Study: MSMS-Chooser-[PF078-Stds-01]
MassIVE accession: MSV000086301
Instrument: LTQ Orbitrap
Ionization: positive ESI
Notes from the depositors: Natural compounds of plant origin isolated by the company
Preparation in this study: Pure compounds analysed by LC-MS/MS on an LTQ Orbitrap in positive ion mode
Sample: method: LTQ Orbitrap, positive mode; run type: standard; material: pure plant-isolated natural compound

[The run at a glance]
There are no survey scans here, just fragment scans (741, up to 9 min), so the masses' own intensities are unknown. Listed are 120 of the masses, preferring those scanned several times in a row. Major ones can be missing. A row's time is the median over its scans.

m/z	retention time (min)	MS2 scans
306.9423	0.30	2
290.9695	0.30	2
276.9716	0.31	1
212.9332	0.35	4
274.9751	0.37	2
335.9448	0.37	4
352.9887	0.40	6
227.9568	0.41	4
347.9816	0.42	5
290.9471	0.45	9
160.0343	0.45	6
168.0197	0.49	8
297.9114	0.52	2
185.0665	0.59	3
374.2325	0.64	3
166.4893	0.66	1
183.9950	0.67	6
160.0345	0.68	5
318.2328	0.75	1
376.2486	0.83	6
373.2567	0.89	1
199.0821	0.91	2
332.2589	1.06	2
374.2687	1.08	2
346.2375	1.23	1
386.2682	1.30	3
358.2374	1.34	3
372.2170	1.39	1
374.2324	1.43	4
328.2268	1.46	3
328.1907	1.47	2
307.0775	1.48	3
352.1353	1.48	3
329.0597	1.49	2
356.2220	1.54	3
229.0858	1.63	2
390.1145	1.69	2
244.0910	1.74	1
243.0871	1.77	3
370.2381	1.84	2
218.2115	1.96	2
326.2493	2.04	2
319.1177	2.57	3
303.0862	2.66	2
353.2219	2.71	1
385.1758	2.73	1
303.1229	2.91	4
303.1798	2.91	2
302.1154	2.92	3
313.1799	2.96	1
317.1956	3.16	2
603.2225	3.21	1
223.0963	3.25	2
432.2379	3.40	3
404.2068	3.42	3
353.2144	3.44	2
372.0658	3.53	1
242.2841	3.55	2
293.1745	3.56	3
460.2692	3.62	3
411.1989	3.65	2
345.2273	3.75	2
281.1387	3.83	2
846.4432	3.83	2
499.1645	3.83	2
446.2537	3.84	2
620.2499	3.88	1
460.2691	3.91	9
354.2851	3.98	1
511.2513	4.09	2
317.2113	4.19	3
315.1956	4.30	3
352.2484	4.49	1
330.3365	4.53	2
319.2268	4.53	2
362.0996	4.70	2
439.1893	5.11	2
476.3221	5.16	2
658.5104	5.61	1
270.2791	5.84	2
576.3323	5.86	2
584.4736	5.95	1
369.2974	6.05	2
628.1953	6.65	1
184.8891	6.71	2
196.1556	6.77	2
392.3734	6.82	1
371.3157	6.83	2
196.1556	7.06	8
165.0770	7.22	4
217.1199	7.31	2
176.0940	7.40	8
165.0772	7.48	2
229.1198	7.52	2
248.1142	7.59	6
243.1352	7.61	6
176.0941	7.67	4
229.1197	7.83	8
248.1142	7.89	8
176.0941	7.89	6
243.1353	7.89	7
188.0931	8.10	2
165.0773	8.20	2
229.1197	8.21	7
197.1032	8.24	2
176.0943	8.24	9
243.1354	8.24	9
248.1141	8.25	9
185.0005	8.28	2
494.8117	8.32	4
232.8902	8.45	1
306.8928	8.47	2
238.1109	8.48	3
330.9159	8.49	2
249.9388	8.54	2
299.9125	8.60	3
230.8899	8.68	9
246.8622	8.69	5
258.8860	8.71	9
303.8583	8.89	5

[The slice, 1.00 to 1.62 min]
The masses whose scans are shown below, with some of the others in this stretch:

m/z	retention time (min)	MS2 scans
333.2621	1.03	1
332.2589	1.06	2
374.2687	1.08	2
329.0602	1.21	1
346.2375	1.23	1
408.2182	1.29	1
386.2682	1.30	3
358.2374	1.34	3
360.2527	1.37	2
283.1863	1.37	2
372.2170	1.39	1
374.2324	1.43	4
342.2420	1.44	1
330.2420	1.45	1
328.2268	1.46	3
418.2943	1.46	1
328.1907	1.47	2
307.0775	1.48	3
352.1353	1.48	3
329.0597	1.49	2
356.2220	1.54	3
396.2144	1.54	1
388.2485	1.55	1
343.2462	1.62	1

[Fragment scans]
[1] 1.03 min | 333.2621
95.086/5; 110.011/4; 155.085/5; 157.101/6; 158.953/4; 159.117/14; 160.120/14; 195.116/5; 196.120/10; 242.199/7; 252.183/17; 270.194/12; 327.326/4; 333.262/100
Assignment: Tentative composition C21H34NO2+. What was isolated is the M+1 isotope of that ion.

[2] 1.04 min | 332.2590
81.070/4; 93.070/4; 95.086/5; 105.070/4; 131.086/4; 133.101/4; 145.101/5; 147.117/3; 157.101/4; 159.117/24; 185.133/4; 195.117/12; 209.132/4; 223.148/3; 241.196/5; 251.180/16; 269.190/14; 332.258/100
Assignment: Tentative composition C21H34NO2+. Class: Steroids and steroid derivatives.
Assigned peaks: 81.070 = C6H9+ | 93.070 = C7H9+ | 95.086 = C7H11+ | 105.070 = C8H9+ | 131.086 = C10H11+ | 133.101 = C10H13+ | 145.101 = C11H13+ | 147.117 = C11H15+ | 157.101 = C12H13+ | 159.117 = C12H15+ | 185.133 = C14H17+ | 241.196 = C18H25+ (loss of C3H9NO2) | 251.180 = C19H23+ | 269.190 = C19H25O+ | 332.258 = C21H34NO2+ precursor

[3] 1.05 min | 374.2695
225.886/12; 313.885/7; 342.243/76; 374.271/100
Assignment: Tentative composition C23H36NO3+.
Chance of each structure for C23H35NO3 [M+H]+: Lepedine, C=C1C2CCC3(C1O)C1CC4C5(C)CCC(OC)C4(C1N(CC)C5)C3C2O: 11% | not listed: 89%
Assigned peaks: 342.243 = C22H32NO2+ (loss of CH4O) | 374.271 = C23H36NO3+ precursor

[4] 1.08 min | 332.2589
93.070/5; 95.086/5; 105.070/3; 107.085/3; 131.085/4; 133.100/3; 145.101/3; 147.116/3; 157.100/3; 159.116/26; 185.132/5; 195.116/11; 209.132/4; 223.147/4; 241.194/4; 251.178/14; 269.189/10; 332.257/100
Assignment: Tentative composition C21H34NO2+. Class: Steroids and steroid derivatives.
Assigned peaks: 93.070 = C7H9+ | 95.086 = C7H11+ | 105.070 = C8H9+ | 107.085 = C8H11+ | 131.085 = C10H11+ | 133.100 = C10H13+ | 145.101 = C11H13+ | 147.116 = C11H15+ | 157.100 = C12H13+ | 159.116 = C12H15+ | 185.132 = C14H17+ | 241.194 = C18H25+ (loss of C3H9NO2) | 251.178 = C19H23+ | 269.189 = C19H25O+ | 332.257 = C21H34NO2+ precursor

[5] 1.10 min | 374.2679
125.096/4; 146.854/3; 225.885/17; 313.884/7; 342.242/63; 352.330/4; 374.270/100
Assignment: Tentative composition C23H36NO3+.
Chance of each structure for C23H35NO3 [M+H]+: Lepedine, C=C1C2CCC3(C1O)C1CC4C5(C)CCC(OC)C4(C1N(CC)C5)C3C2O: 11% | not listed: 89%
Assigned peaks: 125.096 = C8H13O+ | 342.242 = C22H32NO2+ (loss of CH4O) | 374.270 = C23H36NO3+ precursor

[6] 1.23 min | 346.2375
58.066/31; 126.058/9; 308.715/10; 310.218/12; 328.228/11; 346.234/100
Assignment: Ion formula C21H32NO3+; adduct and structure open.
Chance of each structure for C21H31NO3 [M+H]+: CCN1CC2(C)C=CC(O)C34C5CC6CCC(O)(C(CC23)C14)C5C6O (in silico): 11% | C=C1C2CC3(C1O)C1CC4C5CCC(O)C4(C1N(CC)C5)C3CC2O: 11% | CC(C)(C)CN1CC2(CO)CC(=O)CC(Cc3ccccc3)(C1)C2O: 9% | not listed: 69%
Assigned peaks: 58.066 = C3H8N+ | 310.218 = C21H28NO+ (loss of 2 H2O) | 328.228 = C21H30NO2+ (loss of H2O) | 346.234 = C21H32NO3+ precursor

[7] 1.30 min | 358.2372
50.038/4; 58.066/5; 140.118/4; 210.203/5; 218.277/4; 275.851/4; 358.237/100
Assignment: Tentative composition C22H32NO3+. This scan alone may not settle the call.

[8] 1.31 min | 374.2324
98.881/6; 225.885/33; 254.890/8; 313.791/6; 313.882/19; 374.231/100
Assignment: Tentative composition C22H32NO4+.

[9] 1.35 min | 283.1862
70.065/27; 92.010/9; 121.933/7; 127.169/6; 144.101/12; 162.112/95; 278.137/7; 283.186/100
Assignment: [M+H]+ of C11H26N2O6, probably Bis-tris propane, OCC(CO)(CO)NCCCNC(CO)(CO)CO. Class: Organonitrogen compounds.
Chance of each structure for C11H26N2O6 [M+H]+: Bis-tris propane, OCC(CO)(CO)NCCCNC(CO)(CO)CO: 72% | not listed: 28%
Assigned peaks: 70.065 = C4H8N+ | 144.101 = C7H14NO2+ | 162.112 = C7H16NO3+ | 283.186 = C11H27N2O6+ precursor

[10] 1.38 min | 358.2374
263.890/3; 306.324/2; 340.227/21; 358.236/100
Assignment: [M+H]+ of C22H31NO3, probably Songorine, C=C1C2CC3(C1O)C1CC4C5(C)CCC(O)C4(C1N(CC)C5)C3CC2=O.
Chance of each structure for C22H31NO3 [M+H]+: Songorine, C=C1C2CC3(C1O)C1CC4C5(C)CCC(O)C4(C1N(CC)C5)C3CC2=O: 83% | not listed: 17%
Assigned peaks: 340.227 = C22H30NO2+ (loss of H2O) | 358.236 = C22H32NO3+ precursor

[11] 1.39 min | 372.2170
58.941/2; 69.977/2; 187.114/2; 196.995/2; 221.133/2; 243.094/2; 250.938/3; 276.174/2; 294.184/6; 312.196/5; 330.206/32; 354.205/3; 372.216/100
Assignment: Ion formula C22H30NO4+; adduct and structure open.
Assigned peaks: 221.133 = C17H17+ | 276.174 = C20H22N+ | 294.184 = C20H24NO+ (loss of C2H6O3) | 312.196 = C20H26NO2+ (loss of C2H4O2) | 330.206 = C20H28NO3+ (loss of C2H2O) | 354.205 = C22H28NO3+ (loss of H2O) | 372.216 = C22H30NO4+ precursor

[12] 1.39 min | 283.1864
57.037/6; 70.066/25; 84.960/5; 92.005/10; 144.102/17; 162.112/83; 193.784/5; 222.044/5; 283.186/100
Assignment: [M+H]+ of C11H26N2O6, probably Bis-tris propane, OCC(CO)(CO)NCCCNC(CO)(CO)CO. Class: Organonitrogen compounds.
Chance of each structure for C11H26N2O6 [M+H]+: Bis-tris propane, OCC(CO)(CO)NCCCNC(CO)(CO)CO: 71% | not listed: 29%
Assigned peaks: 70.066 = C4H8N+ | 144.102 = C7H14NO2+ | 162.112 = C7H16NO3+ | 283.186 = C11H27N2O6+ precursor

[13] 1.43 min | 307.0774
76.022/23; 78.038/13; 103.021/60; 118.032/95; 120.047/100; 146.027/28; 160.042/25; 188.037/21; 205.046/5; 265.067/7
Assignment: Likely formula C11H18N2O4S2 ([M+H]+, ion C11H19N2O4S2+). Class: Carboxylic acids and derivatives.
Chance of each structure for C11H18N2O4S2 [M+H]+: CC(=O)NC(CSC(C)=O)C(=O)NCCSC(C)=O: 18% | not listed: 82%
Assigned peaks: 76.022 = C2H6NS+ | 78.038 = C2H8NS+ | 103.021 = C4H7OS+ | 118.032 = C4H8NOS+ | 120.047 = C4H10NOS+ | 146.027 = C5H8NO2S+ | 160.042 = C6H10NO2S+ | 188.037 = C7H10NO3S+ | 205.046 = C7H13N2OS2+ | 265.067 = C9H17N2O3S2+ (loss of C2H2O)

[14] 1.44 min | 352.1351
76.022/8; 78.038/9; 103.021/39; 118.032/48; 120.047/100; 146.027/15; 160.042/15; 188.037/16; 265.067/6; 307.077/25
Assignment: Neutral losses: C2H7N to 307.077. Formula candidates: C13H26N3O4S2+, score 0.12.

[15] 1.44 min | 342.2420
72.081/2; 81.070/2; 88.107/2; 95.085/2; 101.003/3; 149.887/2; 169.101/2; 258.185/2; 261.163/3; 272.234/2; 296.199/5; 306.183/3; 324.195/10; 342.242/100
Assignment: Tentative composition C22H32NO2+. Another ion of the same compound would help confirm this.

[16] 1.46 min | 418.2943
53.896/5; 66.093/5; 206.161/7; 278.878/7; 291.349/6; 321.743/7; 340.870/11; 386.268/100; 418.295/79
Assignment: Tentative composition C25H40NO4+.
Assigned peaks: 386.268 = C24H36NO3+ (loss of CH4O) | 418.295 = C25H40NO4+ precursor

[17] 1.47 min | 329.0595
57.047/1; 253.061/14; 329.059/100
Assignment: Appears at about the same time as scan 13, and the two masses fit one molecule, C11H18N2O4S2, as [M+H]+ there and [M+Na]+ here. The ion is then C11H18N2NaO4S2+.
Assigned peaks: 253.061 = C9H14N2NaO3S+ (loss of C2H4OS) | 329.059 = C11H18N2NaO4S2+ precursor

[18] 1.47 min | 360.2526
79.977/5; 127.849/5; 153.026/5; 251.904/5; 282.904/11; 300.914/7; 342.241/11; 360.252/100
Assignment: Tentative composition C22H34NO3+.

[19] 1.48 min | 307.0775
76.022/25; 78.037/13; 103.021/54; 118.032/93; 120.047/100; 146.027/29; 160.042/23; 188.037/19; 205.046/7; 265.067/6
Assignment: Likely formula C11H18N2O4S2 ([M+H]+, ion C11H19N2O4S2+). Class: Carboxylic acids and derivatives.
Chance of each structure for C11H18N2O4S2 [M+H]+: CC(=O)NC(CSC(C)=O)C(=O)NCCSC(C)=O: 18% | not listed: 82%
Assigned peaks: 76.022 = C2H6NS+ | 78.037 = C2H8NS+ | 103.021 = C4H7OS+ | 118.032 = C4H8NOS+ | 120.047 = C4H10NOS+ | 146.027 = C5H8NO2S+ | 160.042 = C6H10NO2S+ | 188.037 = C7H10NO3S+ | 205.046 = C7H13N2OS2+ | 265.067 = C9H17N2O3S2+ (loss of C2H2O)

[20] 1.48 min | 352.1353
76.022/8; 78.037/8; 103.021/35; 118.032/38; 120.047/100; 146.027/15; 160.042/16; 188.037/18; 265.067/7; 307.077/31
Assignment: Neutral losses: C2H7N to 307.077. Formula candidates: C13H26N3O4S2+, score 0.14.

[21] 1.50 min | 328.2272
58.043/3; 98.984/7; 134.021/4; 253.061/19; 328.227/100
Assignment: Tentative composition C21H30NO2+.

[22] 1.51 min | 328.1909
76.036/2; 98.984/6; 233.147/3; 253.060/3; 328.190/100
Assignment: Tentative composition C20H26NO3+.

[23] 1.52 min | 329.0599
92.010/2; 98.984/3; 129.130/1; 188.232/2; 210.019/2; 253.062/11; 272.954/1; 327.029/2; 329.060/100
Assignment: Comes out with scan 13, and the two masses fit one molecule, C11H18N2O4S2, as [M+H]+ there and [M+Na]+ here. The ion is then C11H18N2NaO4S2+.
Assigned peaks: 92.010 = C3H3NNaO+ | 210.019 = C7H9NNaO3S+ | 253.062 = C9H14N2NaO3S+ (loss of C2H4OS) | 329.060 = C11H18N2NaO4S2+ precursor

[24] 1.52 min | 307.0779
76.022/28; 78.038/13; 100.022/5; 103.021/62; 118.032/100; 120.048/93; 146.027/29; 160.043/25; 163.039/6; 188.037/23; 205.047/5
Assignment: Likely formula C11H18N2O4S2 ([M+H]+, ion C11H19N2O4S2+).
Chance of each structure for C11H18N2O4S2 [M+H]+: CC(=O)NC(CSC(C)=O)C(=O)NCCSC(C)=O: 18% | not listed: 82%
Assigned peaks: 76.022 = C2H6NS+ | 78.038 = C2H8NS+ | 100.022 = C4H6NS+ | 103.021 = C4H7OS+ | 118.032 = C4H8NOS+ | 120.048 = C4H10NOS+ | 146.027 = C5H8NO2S+ | 160.043 = C6H10NO2S+ | 163.039 = C9H7O3+ | 188.037 = C7H10NO3S+ | 205.047 = C7H13N2OS2+

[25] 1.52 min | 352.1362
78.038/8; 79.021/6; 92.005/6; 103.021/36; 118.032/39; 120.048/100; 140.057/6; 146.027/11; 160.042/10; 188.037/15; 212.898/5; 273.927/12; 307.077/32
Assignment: Neutral losses: C2H7N to 307.077. Formula candidates: C21H22NO2S+, score 0.46; C13H26N3O4S2+, score 0.12.

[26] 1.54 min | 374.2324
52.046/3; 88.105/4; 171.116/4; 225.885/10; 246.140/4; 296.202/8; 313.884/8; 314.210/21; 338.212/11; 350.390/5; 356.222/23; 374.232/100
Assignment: Ion formula C22H32NO4+; adduct and structure open.
Assigned peaks: 171.116 = C13H15+ | 246.140 = C19H18+• | 296.202 = C20H26NO+ (loss of C2H6O3) | 314.210 = C20H28NO2+ (loss of C2H4O2) | 338.212 = C22H28NO2+ (loss of 2 H2O) | 356.222 = C22H30NO3+ (loss of H2O) | 374.232 = C22H32NO4+ precursor

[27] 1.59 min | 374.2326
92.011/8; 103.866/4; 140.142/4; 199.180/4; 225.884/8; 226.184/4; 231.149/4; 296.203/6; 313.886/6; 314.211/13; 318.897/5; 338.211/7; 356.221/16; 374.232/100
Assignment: Tentative composition C22H32NO4+.
Assigned peaks: 314.211 = C20H28NO2+ (loss of C2H4O2) | 338.211 = C22H28NO2+ (loss of 2 H2O) | 356.221 = C22H30NO3+ (loss of H2O) | 374.232 = C22H32NO4+ precursor

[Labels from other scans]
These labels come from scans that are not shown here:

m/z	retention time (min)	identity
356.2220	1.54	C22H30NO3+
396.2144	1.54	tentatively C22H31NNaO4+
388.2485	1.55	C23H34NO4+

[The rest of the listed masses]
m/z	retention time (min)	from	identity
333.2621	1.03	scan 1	perhaps an isotope peak of C21H34NO2+
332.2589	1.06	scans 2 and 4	tentatively C21H34NO2+
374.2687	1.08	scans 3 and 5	tentatively C23H36NO3+
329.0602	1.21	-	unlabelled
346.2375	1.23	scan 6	C21H32NO3+
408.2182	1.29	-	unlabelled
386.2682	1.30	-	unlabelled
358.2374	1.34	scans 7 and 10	likely Songorine, C22H31NO3 [M+H]+
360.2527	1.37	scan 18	tentatively C22H34NO3+
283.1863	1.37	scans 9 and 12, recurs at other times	likely Bis-tris propane, C11H26N2O6 [M+H]+, usually a lab contaminant (perhaps background, or a peak's tail)
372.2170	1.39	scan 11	C22H30NO4+
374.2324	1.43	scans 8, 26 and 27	tentatively C22H32NO4+
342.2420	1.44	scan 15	tentatively C22H32NO2+
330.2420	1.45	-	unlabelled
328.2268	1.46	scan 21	tentatively C21H30NO2+
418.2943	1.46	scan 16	tentatively C25H40NO4+
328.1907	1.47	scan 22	tentatively C20H26NO3+
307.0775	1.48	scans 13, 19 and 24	probably C11H18N2O4S2 [M+H]+
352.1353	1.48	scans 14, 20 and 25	unlabelled
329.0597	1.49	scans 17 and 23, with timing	probably [M+Na]+ of the molecule that gives 307.0775 (C11H18N2O4S2)
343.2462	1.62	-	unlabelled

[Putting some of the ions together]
- At 1.48 min, 2 masses probably come from one molecule, C11H18N2O4S2: 307.0775 [M+H]+ and 329.0597 [M+Na]+.